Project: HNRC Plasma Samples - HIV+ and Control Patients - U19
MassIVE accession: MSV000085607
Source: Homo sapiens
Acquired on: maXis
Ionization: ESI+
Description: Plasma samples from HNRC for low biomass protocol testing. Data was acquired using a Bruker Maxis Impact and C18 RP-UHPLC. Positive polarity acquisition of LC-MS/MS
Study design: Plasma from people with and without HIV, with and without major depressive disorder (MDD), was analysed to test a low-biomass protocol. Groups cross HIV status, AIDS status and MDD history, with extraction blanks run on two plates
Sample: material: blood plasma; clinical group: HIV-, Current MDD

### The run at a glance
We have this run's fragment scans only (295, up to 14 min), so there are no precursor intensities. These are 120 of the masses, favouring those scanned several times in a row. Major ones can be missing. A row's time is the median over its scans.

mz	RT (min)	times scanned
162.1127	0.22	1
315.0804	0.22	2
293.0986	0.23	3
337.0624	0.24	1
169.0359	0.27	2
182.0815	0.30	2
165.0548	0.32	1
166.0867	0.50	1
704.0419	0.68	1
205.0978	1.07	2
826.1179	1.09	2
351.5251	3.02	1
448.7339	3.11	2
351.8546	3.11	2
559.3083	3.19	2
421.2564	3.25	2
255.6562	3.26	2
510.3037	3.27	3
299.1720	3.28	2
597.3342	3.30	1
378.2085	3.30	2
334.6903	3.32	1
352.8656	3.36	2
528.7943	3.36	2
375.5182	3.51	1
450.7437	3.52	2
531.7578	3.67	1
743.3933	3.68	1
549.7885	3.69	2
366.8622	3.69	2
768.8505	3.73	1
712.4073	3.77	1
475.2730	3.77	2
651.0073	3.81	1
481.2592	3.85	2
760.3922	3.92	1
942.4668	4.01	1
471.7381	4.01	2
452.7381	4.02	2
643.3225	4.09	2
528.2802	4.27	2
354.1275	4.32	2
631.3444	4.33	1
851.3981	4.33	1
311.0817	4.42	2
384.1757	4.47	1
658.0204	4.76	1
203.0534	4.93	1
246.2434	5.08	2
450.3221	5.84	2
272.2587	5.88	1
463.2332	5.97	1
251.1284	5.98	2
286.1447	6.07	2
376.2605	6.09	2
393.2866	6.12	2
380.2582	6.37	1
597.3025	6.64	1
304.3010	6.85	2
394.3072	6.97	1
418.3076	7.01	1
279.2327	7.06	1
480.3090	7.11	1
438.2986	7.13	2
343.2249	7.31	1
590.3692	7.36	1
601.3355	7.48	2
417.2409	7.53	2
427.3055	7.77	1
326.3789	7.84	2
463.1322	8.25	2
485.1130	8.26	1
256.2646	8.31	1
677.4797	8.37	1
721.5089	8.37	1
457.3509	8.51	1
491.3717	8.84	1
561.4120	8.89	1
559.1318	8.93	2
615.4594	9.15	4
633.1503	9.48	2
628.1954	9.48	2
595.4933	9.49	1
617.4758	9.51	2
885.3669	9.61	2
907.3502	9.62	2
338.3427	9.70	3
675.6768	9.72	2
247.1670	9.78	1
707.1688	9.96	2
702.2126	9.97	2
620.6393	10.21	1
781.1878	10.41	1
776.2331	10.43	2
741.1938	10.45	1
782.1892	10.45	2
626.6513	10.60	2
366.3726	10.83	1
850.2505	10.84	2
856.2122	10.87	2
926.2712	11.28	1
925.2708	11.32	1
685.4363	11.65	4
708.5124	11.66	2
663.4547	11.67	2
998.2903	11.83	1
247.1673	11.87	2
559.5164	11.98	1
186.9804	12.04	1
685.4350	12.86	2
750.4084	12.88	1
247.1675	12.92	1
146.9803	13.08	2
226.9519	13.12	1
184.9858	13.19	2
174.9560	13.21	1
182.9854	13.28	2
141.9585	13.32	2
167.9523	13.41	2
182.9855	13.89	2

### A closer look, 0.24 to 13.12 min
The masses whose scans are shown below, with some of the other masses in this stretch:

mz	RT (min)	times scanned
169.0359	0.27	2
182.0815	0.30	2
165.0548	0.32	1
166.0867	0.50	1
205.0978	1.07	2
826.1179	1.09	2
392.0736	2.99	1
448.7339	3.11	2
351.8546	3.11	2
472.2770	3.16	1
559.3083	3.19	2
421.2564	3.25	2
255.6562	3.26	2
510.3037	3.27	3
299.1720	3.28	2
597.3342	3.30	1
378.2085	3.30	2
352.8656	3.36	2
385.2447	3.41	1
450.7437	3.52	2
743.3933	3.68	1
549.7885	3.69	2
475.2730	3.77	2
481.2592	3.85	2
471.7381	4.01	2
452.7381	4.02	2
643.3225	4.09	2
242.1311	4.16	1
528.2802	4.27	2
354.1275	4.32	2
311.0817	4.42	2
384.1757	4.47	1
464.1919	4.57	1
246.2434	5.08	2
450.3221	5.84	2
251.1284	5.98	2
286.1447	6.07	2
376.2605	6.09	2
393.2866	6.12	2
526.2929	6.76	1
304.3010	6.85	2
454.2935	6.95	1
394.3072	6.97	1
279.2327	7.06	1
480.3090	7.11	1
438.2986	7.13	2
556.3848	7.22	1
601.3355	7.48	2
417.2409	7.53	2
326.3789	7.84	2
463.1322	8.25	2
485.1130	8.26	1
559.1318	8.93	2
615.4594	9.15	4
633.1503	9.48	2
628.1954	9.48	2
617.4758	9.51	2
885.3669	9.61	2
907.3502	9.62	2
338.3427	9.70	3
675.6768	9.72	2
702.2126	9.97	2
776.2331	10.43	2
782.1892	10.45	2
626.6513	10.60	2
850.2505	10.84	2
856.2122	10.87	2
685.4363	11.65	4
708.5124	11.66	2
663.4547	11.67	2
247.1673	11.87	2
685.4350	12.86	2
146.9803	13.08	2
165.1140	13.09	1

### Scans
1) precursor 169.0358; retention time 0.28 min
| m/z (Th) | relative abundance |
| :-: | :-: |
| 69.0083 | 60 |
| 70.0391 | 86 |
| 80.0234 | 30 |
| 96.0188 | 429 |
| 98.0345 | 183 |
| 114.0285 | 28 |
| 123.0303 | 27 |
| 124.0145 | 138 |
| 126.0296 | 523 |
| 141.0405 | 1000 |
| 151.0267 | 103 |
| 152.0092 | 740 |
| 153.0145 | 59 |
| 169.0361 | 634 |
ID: [M+H]+ of Uric acid (C5H4N4O3); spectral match. O=c1[nH]c(=O)c2[nH]c(=O)[nH]c2[nH]1.
Peak assignments:
- 169.0361 C5H5N4O3+ (precursor)
- 141.0405 C4H5N4O2+ (CO lost)
- 126.0296 C4H4N3O2+ (HNCO lost)
- 124.0145 C4H2N3O2+ (CH3NO lost)
- 98.0345 C3H4N3O+ (C2HNO2 lost)
- 96.0188 C3H2N3O+ (C2H3NO2 lost)

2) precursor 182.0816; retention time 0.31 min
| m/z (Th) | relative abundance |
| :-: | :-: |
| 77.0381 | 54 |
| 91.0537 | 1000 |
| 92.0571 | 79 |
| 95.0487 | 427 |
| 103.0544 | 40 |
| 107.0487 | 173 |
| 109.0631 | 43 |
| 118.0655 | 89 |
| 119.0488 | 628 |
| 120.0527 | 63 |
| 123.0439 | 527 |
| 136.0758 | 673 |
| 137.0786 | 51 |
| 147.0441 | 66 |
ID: Putatively Tyrosine (C9H11NO3, [M+H]+): NC(Cc1ccc(O)cc1)C(=O)O. Belongs to Organic acids and derivatives > Carboxylic acids and derivatives.
Peak assignments:
- 147.0441 C9H7O2+ (H2O + NH3 lost)
- 136.0758 C8H10NO+ tyrosine immonium
- 123.0439 C7H7O2+ (C2H5NO lost)
- 119.0488 C8H7O+ (CH5NO2 lost)
- 118.0655 C8H8N+ (CH2O2 + H2O lost)
- 107.0487 C7H7O+ hydroxybenzyl
- 103.0544 C8H7+ (CH5NO3 lost)
- 95.0487 C6H7O+ (C3H5NO2 lost)
- 91.0537 C7H7+ benzyl/tropylium
- 77.0381 C6H5+ phenyl

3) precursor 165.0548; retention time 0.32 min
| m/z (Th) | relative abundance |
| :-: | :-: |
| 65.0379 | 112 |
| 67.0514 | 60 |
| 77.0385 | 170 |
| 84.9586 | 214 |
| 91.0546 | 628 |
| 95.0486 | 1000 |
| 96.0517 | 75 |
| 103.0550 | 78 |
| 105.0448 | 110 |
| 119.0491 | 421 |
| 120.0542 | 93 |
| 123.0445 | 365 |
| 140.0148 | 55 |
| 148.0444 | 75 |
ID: Elutes with scan 2, and the two masses fit one molecule, C9H11NO3, as [M+H]+ there and [M+H-NH3]+ here. So this ion is probably C9H9O3+.
Peak assignments:
- 123.0445 C7H7O2+ (C2H2O lost)
- 119.0491 C8H7O+ (CH2O2 lost)
- 103.0550 C8H7+ (CH2O3 lost)
- 95.0486 C6H7O+ (C3H2O2 lost)
- 91.0546 C7H7+ (C2H2O3 lost)
- 77.0385 C6H5+ (C3H4O3 lost)
- 65.0379 C5H5+

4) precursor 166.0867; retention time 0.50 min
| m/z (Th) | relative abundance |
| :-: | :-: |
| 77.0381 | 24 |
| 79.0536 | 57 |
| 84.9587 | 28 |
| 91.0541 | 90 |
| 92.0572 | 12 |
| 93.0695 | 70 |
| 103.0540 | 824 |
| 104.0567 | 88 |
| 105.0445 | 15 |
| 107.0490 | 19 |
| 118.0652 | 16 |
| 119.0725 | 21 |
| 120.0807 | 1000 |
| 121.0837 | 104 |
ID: [M+H]+, C9H11NO2, NC(Cc1ccccc1)C(=O)O, Phenylalanine [level 2]. Compound class: Carboxylic acids and derivatives.
Peak assignments:
- 120.0807 C8H10N+ phenylalanine immonium
- 103.0540 C8H7+ (CH5NO2 lost)
- 93.0695 C7H9+ (C2H3NO2 lost)
- 91.0541 C7H7+ benzyl/tropylium
- 79.0536 C6H7+ (C3H5NO2 lost)

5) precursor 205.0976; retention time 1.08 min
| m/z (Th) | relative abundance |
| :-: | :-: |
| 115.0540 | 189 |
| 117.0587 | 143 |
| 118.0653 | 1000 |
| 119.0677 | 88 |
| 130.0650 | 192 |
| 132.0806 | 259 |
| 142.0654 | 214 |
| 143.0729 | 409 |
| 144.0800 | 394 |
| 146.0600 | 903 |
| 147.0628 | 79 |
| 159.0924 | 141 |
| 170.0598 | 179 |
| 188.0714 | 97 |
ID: [M+H]+ of Tryptophan (C11H12N2O2); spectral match. NC(Cc1c[nH]c2ccccc12)C(=O)O.
Peak assignments:
- 170.0598 C11H8NO+ (H2O + NH3 lost)
- 159.0924 C10H11N2+ tryptophan immonium
- 146.0600 C9H8NO+ (C2H5NO lost)
- 144.0800 C10H10N+ (CH3NO2 lost)
- 143.0729 C10H9N+•
- 142.0654 C10H8N+ (CH5NO2 lost)
- 132.0806 C9H10N+ (C2H3NO2 lost)
- 130.0650 C9H8N+ indolylmethyl (quinolinium)
- 118.0653 C8H8N+ (C3H5NO2 lost)
- 115.0540 C9H7+ (C2H6N2O2 lost)

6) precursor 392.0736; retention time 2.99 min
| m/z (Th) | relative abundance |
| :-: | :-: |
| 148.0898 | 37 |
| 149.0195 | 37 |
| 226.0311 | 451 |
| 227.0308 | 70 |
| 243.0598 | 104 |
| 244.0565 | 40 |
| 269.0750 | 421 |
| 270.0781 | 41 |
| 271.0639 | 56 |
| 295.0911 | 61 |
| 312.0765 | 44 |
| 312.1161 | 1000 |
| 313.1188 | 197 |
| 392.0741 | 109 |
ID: Likely formula C17H17N3O4S2 ([M+H]+, ion C17H18N3O4S2+). (p = 0.97). Likely class: Benzothiazepines.
Peak assignments:
- 392.0741 C17H18N3O4S2+ (precursor)
- 312.1161 C17H18N3OS+ (SO3 lost)
- 269.0750 C15H13N2OS+
- 227.0308 C9H11N2OS2+
Chance of each structure for C17H17N3O4S2 [M+H]+:
- 0.22 O=S(=O)(O)Oc1ccc2c(c1)Sc1ccccc1C(N1CCNCC1)=N2 (in silico)
- 0.78 other

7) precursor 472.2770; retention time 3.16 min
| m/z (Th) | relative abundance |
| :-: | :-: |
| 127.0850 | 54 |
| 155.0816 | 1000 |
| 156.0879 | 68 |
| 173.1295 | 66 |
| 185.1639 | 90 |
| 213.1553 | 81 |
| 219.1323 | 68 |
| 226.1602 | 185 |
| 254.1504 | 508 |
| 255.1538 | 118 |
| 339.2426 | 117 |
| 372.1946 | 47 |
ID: Likely formula C21H37N5O7 ([M+H]+, ion C21H38N5O7+). (p = 0.95).
Peak assignments:
- 339.2426 C20H29N5+•
- 254.1504 C12H20N3O3+
- 185.1639 C10H21N2O+
- 155.0816 C7H11N2O2+
Chance of each structure for C21H37N5O7 [M+H]+:
- 0.10 CCC(C)C(NC(=O)C(NC(=O)CNC(=O)C1CCCN1)C(C)C)C(=O)NC(CO)C(=O)O (in silico)
- 0.04 CC(C)CC(NC(=O)C(NC(=O)CNC(=O)C1CCCN1)C(C)C)C(=O)NC(CO)C(=O)O (in silico)
- 0.86 other

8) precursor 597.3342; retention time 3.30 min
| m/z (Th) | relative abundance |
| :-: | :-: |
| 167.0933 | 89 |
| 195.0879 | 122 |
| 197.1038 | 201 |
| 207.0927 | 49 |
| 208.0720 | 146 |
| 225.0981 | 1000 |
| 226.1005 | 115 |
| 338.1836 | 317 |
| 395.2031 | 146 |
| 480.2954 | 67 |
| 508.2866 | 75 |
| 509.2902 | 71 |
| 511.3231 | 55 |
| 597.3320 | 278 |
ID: Likely formula C26H44N8O8 ([M+H]+, ion C26H45N8O8+). (p = 0.91). Likely class: Polypeptides.
Peak assignments:
- 597.3320 C26H45N8O8+ (precursor)
- 511.3231 C24H43N6O6+ (C2H2N2O2 lost)
- 508.2866 C23H38N7O6+ (C3H7NO2 lost)
- 395.2031 C17H27N6O5+
- 338.1836 C17H26N2O5+•
- 225.0981 C9H13N4O3+
- 208.0720 C9H10N3O3+
- 197.1038 C8H13N4O2+
- 195.0879 C8H11N4O2+
- 167.0933 C7H11N4O+

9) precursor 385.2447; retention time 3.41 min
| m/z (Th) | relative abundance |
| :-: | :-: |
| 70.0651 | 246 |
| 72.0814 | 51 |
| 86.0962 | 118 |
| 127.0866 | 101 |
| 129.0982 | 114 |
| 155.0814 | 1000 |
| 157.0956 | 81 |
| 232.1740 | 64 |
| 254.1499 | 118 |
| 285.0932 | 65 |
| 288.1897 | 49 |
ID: Likely formula C18H32N4O5 ([M+H]+, ion C18H33N4O5+). (p = 0.98). Likely class: Polypeptides.
Peak assignments:
- 254.1499 C12H20N3O3+
- 155.0814 C7H11N2O2+
- 127.0866 C6H11N2O+
- 86.0962 C5H12N+
- 72.0814 C4H10N+
- 70.0651 C4H8N+
Chance of each structure for C18H32N4O5 [M+H]+:
- 0.10 CC(C)CC(NC(=O)C(NC(=O)CNC(=O)C1CCCN1)C(C)C)C(=O)O (in silico)
- 0.07 CCC(C)C(NC(=O)C(NC(=O)CNC(=O)C1CCCN1)C(C)C)C(=O)O (in silico)
- 0.83 other

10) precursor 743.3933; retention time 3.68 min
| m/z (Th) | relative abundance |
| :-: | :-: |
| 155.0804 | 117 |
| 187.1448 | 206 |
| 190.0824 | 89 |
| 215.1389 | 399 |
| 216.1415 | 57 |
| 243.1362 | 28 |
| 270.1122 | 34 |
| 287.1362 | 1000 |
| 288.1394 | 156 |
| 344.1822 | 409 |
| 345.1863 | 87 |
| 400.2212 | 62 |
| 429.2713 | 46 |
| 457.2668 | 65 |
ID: Likely formula C32H54N8O12 ([M+H]+, ion C32H55N8O12+). (p = 0.94). Likely class: Carboxylic acids and derivatives.
Peak assignments:
- 287.1362 C12H15N8O+
- 215.1389 C10H19N2O3+
- 187.1448 C9H19N2O2+
- 155.0804 C7H11N2O2+

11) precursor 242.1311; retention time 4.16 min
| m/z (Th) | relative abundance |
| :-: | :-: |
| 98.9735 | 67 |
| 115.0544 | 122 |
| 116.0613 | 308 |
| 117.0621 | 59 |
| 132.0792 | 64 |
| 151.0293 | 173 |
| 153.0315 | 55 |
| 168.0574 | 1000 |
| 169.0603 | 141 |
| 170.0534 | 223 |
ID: C13H20ClNO, seen as [M+H]+; assigned to threo-Dihydrobupropion, CC(NC(C)(C)C)C(O)c1cccc(Cl)c1. (p = 0.96). Likely class: Benzene and substituted derivatives.
Peak assignments:
- 168.0574 C9H11ClN+ (C4H10O lost)
- 116.0613 C9H8+•
- 115.0544 C9H7+
Chance of each structure for C13H20ClNO [M+H]+:
- 0.96 threo-Dihydrobupropion, CC(NC(C)(C)C)C(O)c1cccc(Cl)c1
- 0.04 other

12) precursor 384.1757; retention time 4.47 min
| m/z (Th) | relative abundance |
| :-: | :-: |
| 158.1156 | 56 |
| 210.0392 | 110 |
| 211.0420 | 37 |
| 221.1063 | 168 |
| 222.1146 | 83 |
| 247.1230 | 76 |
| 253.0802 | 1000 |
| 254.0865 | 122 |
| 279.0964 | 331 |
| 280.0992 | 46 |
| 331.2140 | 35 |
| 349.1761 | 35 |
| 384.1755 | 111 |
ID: [M+H]+ of Quetiapine (C21H25N3O2S); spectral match. OCCOCCN1CCN(C2=Nc3ccccc3Sc3ccccc32)CC1.
Peak assignments:
- 384.1755 C21H26N3O2S+ (precursor)
- 253.0802 C15H13N2S+
- 247.1230 C17H15N2+
- 221.1063 C15H13N2+

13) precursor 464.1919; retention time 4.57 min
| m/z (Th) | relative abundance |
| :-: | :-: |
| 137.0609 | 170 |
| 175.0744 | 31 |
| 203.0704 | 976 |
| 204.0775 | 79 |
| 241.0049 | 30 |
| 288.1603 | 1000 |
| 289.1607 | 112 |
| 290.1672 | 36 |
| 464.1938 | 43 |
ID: Likely formula C23H29NO9 ([M+H]+, ion C23H30NO9+). (p = 0.98). Likely class: Organooxygen compounds.
Peak assignments:
- 464.1938 C23H30NO9+ (precursor)
- 288.1603 C17H22NO3+
- 203.0704 C12H11O3+
Chance of each structure for C23H29NO9 [M+H]+:
- 0.21 COc1cc(C=CC=CC(=O)N2CCCCC2)ccc1OC1OC(C(=O)O)C(O)C(O)C1O (in silico)
- 0.03 COc1ccc(C=CC=CC(=O)N2CCCCC2)cc1OC1OC(C(=O)O)C(O)C(O)C1O (in silico)
- 0.76 other

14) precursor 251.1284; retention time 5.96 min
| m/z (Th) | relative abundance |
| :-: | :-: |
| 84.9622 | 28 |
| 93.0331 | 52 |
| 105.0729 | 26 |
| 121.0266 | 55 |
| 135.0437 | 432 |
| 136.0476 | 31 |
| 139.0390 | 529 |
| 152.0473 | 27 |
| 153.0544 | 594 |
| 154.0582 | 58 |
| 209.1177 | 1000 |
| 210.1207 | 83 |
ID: Likely formula C14H18O4 ([M+H]+, ion C14H19O4+). (p = 0.79).
Peak assignments:
- 209.1177 C12H17O3+ (C2H2O lost)
- 153.0544 C8H9O3+ (C6H10O lost)
- 139.0390 C7H7O3+
- 135.0437 C8H7O2+
- 93.0331 C6H5O+

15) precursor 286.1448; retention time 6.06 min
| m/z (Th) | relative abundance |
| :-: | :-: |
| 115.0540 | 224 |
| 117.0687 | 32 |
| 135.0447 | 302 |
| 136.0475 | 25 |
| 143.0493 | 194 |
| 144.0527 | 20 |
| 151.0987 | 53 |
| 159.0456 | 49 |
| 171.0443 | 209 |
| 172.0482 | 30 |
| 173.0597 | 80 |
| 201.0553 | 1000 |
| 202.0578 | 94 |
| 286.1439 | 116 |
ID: Piperine, C17H19NO3, [M+H]+, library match (level 2). SMILES O=C(C=CC=Cc1ccc2c(c1)OCO2)N1CCCCC1.
Peak assignments:
- 286.1439 C17H20NO3+ (precursor)
- 201.0553 C12H9O3+ (C5H11N lost)
- 173.0597 C11H9O2+
- 171.0443 C11H7O2+
- 143.0493 C10H7O+
- 135.0447 C8H7O2+
- 117.0687 C9H9+
- 115.0540 C9H7+

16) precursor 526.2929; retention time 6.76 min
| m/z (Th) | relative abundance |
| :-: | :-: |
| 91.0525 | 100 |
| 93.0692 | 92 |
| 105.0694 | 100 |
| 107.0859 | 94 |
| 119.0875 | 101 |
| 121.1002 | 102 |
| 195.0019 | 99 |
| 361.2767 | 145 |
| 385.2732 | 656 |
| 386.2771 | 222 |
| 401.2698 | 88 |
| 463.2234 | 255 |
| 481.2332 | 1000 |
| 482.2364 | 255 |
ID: Lipid: LPE 22:6 (C27H44NO7P, [M+H]+).
Peak assignments:
- 481.2332 C25H38O7P+ (C2H7N lost)
- 463.2234 C25H36O6P+
- 401.2698 C25H37O4+
- 385.2732 C25H37O3+
- 361.2767 C26H35N+•
- 121.1002 C9H13+
- 107.0859 C8H11+
- 105.0694 C8H9+
- 93.0692 C7H9+

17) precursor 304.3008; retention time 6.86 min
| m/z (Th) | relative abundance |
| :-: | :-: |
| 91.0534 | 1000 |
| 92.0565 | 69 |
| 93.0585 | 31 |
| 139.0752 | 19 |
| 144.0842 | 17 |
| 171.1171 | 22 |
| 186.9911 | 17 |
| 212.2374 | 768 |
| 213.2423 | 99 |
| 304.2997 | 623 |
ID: [M]+ of C21H38N: Benzododecinium, CCCCCCCCCCCC[N+](C)(C)Cc1ccccc1, or an isomer much like it. (p = 0.95).
Peak assignments:
- 304.2997 C21H38N+ (precursor)
- 212.2374 C14H30N+ (C7H8 lost)
- 91.0534 C7H7+

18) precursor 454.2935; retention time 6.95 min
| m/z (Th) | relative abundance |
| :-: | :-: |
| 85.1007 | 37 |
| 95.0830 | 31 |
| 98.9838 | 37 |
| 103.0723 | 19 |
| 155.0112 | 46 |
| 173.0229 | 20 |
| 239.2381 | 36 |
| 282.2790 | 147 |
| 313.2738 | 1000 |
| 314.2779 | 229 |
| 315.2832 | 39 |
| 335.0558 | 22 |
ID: Level 3: LPE 16:0 | C21H44NO7P | [M+H]+.
Peak assignments:
- 313.2738 C19H37O3+
- 282.2790 C18H36NO+

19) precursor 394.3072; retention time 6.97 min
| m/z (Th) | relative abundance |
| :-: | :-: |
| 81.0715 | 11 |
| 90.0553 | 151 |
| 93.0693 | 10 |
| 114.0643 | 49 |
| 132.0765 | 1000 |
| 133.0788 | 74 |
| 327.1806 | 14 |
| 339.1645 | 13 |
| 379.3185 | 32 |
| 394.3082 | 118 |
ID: Likely formula C22H39N3O3 ([M+H]+, ion C22H40N3O3+). (p = 0.96).
Peak assignments:
- 394.3082 C22H40N3O3+ (precursor)
- 132.0765 C4H10N3O2+
- 90.0553 C3H8NO2+

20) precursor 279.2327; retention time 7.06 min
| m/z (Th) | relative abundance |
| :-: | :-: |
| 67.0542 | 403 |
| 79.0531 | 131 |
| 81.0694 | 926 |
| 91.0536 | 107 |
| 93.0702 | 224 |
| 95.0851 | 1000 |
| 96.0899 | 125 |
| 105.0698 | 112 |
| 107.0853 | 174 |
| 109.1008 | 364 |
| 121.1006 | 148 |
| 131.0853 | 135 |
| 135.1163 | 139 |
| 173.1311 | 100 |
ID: Ion formula C18H31O2+; adduct and structure open. (p = 1.00). Likely class: Fatty Acyls.
Peak assignments:
- 135.1163 C10H15+
- 131.0853 C10H11+
- 121.1006 C9H13+
- 109.1008 C8H13+
- 107.0853 C8H11+
- 105.0698 C8H9+
- 95.0851 C7H11+
- 93.0702 C7H9+
- 91.0536 C7H7+
- 81.0694 C6H9+
- 67.0542 C5H7+

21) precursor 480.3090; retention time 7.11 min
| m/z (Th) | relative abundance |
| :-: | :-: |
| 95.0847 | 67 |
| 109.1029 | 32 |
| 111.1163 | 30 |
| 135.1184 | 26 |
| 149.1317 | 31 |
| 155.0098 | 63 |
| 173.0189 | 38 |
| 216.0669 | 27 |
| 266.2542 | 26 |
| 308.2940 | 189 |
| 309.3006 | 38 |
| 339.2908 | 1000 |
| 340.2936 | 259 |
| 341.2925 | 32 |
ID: [M+H]+ of LPE 18:1, C23H46NO7P (rule-based lipid annotation).
Peak assignments:
- 308.2940 C20H38NO+
- 155.0098 C3H8O5P+
- 95.0847 C7H11+

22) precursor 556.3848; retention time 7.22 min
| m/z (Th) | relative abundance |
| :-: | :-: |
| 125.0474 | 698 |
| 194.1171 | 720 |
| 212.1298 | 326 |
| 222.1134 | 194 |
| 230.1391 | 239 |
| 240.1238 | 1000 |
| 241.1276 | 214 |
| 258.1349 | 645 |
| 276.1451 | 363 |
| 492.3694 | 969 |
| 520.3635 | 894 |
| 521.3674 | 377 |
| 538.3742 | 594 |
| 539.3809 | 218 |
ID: Likely formula C30H53NO8 ([M+H]+, ion C30H54NO8+). (p = 0.93).
Peak assignments:
- 539.3809 C30H53NO7+•
- 538.3742 C30H52NO7+ (H2O lost)
- 520.3635 C30H50NO6+ (2 H2O lost)
- 492.3694 C29H50NO5+ (CH2O2 + H2O lost)
- 240.1238 C12H18NO4+
- 230.1391 C11H20NO4+
- 194.1171 C11H16NO2+
- 125.0474 C6H7NO2+•

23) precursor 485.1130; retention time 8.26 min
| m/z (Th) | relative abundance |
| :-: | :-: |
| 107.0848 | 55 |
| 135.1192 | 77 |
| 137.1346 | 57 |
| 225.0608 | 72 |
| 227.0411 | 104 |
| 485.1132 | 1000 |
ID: Ion formula C23H21F3N2NaO3S+; adduct and structure open. This ion alone may not settle the call. (p = 0.90).
Peak assignments:
- 485.1132 C23H21F3N2NaO3S+ (precursor)
- 225.0608 C9H9F3N2Na+
- 107.0848 C8H11+

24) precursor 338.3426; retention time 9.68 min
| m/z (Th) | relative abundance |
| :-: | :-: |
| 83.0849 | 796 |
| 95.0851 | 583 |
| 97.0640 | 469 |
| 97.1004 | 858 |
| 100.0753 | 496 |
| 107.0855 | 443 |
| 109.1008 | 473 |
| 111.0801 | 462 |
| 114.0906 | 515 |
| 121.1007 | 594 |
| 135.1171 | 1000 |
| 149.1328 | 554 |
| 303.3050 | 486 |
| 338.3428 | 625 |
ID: Ion formula C22H44NO+; adduct and structure open. (p = 1.00). Likely class: Fatty Acyls.
Peak assignments:
- 338.3428 C22H44NO+ (precursor)
- 303.3050 C22H39+ (H2O + NH3 lost)
- 149.1328 C11H17+
- 135.1171 C10H15+
- 121.1007 C9H13+
- 114.0906 C6H12NO+
- 111.0801 C7H11O+
- 109.1008 C8H13+
- 107.0855 C8H11+
- 100.0753 C5H10NO+
- 97.1004 C7H13+
- 97.0640 C6H9O+
- 95.0851 C7H11+
- 83.0849 C6H11+

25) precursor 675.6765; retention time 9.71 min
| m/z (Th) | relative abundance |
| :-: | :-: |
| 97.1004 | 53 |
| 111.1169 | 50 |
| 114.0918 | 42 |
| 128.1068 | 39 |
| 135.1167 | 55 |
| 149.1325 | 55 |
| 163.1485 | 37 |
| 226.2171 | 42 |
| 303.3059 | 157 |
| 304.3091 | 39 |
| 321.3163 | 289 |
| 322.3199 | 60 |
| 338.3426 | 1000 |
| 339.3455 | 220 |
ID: Ion formula C44H87N2O2+; adduct and structure open. (p = 0.99). Likely class: Fatty Acyls.
Peak assignments:
- 338.3426 C22H44NO+
- 226.2171 C14H28NO+
- 149.1325 C11H17+
- 135.1167 C10H15+
- 114.0918 C6H12NO+
- 111.1169 C8H15+
- 97.1004 C7H13+

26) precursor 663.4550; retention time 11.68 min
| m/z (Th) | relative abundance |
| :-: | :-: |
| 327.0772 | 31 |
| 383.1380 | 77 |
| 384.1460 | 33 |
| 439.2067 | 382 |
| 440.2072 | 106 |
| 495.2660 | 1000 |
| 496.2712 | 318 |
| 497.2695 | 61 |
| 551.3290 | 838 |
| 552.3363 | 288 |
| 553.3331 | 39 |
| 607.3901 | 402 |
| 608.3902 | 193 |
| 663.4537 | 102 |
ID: Level 2: Tris(2,4-di-tert-butylphenyl)phosphate | C42H63O4P | [M+H]+ | O(c1ccc(C(C)(C)C)cc1C(C)(C)C)P(=O)(Oc1ccc(C(C)(C)C)cc1C(C)(C)C)Oc1ccc(C(C)(C)C)cc1C(C)(C)C.
Peak assignments:
- 663.4537 C42H64O4P+ (precursor)
- 607.3901 C38H56O4P+ (C4H8 lost)
- 552.3363 C34H49O4P+•
- 551.3290 C34H48O4P+
- 495.2660 C30H40O4P+
- 327.0772 C18H16O4P+

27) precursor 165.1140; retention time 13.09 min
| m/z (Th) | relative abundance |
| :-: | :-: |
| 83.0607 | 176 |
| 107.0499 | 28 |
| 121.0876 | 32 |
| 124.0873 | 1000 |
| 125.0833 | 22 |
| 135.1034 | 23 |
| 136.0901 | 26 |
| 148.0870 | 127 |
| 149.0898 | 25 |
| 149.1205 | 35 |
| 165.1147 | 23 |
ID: Ion formula C8H13N4+; adduct and structure open. (p = 1.00).
Peak assignments:
- 165.1147 C8H13N4+ (precursor)
- 148.0870 C8H10N3+ (NH3 lost)
- 124.0873 C6H10N3+ (C2H3N lost)
- 83.0607 C4H7N2+ (C4H6N2 lost)

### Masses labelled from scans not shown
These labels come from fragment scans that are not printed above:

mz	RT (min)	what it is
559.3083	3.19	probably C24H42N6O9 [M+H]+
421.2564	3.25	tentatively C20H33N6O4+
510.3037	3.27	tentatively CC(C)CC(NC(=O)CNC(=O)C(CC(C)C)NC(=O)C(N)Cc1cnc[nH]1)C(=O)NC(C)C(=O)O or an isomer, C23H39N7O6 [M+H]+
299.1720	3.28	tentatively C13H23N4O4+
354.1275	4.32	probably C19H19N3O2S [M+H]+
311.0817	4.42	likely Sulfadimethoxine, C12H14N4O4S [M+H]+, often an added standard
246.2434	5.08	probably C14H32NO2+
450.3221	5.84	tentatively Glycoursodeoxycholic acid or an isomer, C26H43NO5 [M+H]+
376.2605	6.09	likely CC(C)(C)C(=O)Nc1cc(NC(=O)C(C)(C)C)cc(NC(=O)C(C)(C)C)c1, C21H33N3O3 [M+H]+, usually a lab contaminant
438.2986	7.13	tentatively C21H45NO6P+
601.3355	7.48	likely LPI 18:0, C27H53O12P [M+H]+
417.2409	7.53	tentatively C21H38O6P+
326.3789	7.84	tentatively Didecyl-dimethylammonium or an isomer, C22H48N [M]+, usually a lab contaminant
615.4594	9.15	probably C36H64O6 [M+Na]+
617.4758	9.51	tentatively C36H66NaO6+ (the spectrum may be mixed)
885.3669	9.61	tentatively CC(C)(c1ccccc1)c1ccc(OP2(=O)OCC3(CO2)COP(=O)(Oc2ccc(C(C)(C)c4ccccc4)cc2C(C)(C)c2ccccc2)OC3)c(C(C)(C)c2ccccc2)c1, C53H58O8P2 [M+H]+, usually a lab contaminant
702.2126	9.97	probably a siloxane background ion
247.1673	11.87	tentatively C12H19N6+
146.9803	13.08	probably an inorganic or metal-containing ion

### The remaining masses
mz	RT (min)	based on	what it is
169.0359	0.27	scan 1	putatively Uric acid, C5H4N4O3 [M+H]+
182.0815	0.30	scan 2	putatively Tyrosine, C9H11NO3 [M+H]+
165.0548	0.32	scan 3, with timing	probably [M+H-NH3]+ of the molecule that gives 182.0815 (putatively Tyrosine)
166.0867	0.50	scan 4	putatively Phenylalanine, C9H11NO2 [M+H]+
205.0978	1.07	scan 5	putatively Tryptophan, C11H12N2O2 [M+H]+
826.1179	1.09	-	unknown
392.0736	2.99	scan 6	probably C17H17N3O4S2 [M+H]+
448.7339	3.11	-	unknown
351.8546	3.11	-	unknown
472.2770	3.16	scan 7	probably C21H37N5O7 [M+H]+
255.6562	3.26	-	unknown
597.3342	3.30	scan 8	probably C26H44N8O8 [M+H]+
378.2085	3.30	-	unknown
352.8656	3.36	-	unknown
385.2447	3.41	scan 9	probably C18H32N4O5 [M+H]+
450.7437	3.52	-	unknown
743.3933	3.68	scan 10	probably C32H54N8O12 [M+H]+
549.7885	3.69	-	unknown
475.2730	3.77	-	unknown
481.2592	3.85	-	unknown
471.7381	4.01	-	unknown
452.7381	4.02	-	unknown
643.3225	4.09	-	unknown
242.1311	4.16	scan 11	threo-Dihydrobupropion, C13H20ClNO [M+H]+
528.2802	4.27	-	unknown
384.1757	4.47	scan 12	putatively Quetiapine, C21H25N3O2S [M+H]+
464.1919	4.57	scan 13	probably C23H29NO9 [M+H]+
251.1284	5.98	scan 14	probably C14H18O4 [M+H]+
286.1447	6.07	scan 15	putatively Piperine, C17H19NO3 [M+H]+
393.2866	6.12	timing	probably [M+NH4]+ of the molecule that gives 376.2605 (C21H33N3O3), usually a lab contaminant
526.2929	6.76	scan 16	LPE 22:6, C27H44NO7P [M+H]+
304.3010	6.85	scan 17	Benzododecinium or an isomer, C21H38N [M]+, usually a lab contaminant
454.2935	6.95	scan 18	LPE 16:0, C21H44NO7P [M+H]+
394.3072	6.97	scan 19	probably C22H39N3O3 [M+H]+
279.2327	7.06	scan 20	C18H31O2+
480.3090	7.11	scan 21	LPE 18:1, C23H46NO7P [M+H]+
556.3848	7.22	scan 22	probably C30H53NO8 [M+H]+
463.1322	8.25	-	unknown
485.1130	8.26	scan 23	probably C23H21F3N2NaO3S+
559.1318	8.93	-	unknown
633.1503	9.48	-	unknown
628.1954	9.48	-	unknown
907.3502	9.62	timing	probably [M+Na]+ of the molecule that gives 885.3669 (C53H58O8P2), usually a lab contaminant
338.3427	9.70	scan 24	C22H44NO+
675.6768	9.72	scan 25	C44H87N2O2+
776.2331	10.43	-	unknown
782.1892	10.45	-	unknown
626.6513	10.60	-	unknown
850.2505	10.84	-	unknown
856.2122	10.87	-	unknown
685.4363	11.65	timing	probably [M+Na]+ of the molecule that gives 663.4547 (putatively Tris(2,4-di-tert-butylphenyl)phosphate), usually a lab contaminant
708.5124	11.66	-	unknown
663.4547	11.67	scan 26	putatively Tris(2,4-di-tert-butylphenyl)phosphate, C42H63O4P [M+H]+, usually a lab contaminant
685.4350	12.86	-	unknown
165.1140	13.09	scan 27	C8H13N4+

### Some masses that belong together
- At 0.30 min, 2 masses probably come from one molecule, putatively Tyrosine (C9H11NO3): 182.0815 [M+H]+ and 165.0548 [M+H-NH3]+.
- At 6.09 min, 2 masses probably come from one molecule, likely CC(C)(C)C(=O)Nc1cc(NC(=O)C(C)(C)C)cc(NC(=O)C(C)(C)C)c1 (C21H33N3O3), usually a lab contaminant: 376.2605 [M+H]+ and 393.2866 [M+NH4]+.
- At 9.61 min, 2 masses probably come from one molecule, tentatively CC(C)(c1ccccc1)c1ccc(OP2(=O)OCC3(CO2)COP(=O)(Oc2ccc(C(C)(C)c4ccccc4)cc2C(C)(C)c2ccccc2)OC3)c(C(C)(C)c2ccccc2)c1 (C53H58O8P2), usually a lab contaminant: 885.3669 [M+H]+ and 907.3502 [M+Na]+.
- At 11.67 min, 2 masses probably come from one molecule, putatively Tris(2,4-di-tert-butylphenyl)phosphate (C42H63O4P), usually a lab contaminant: 663.4547 [M+H]+ and 685.4363 [M+Na]+.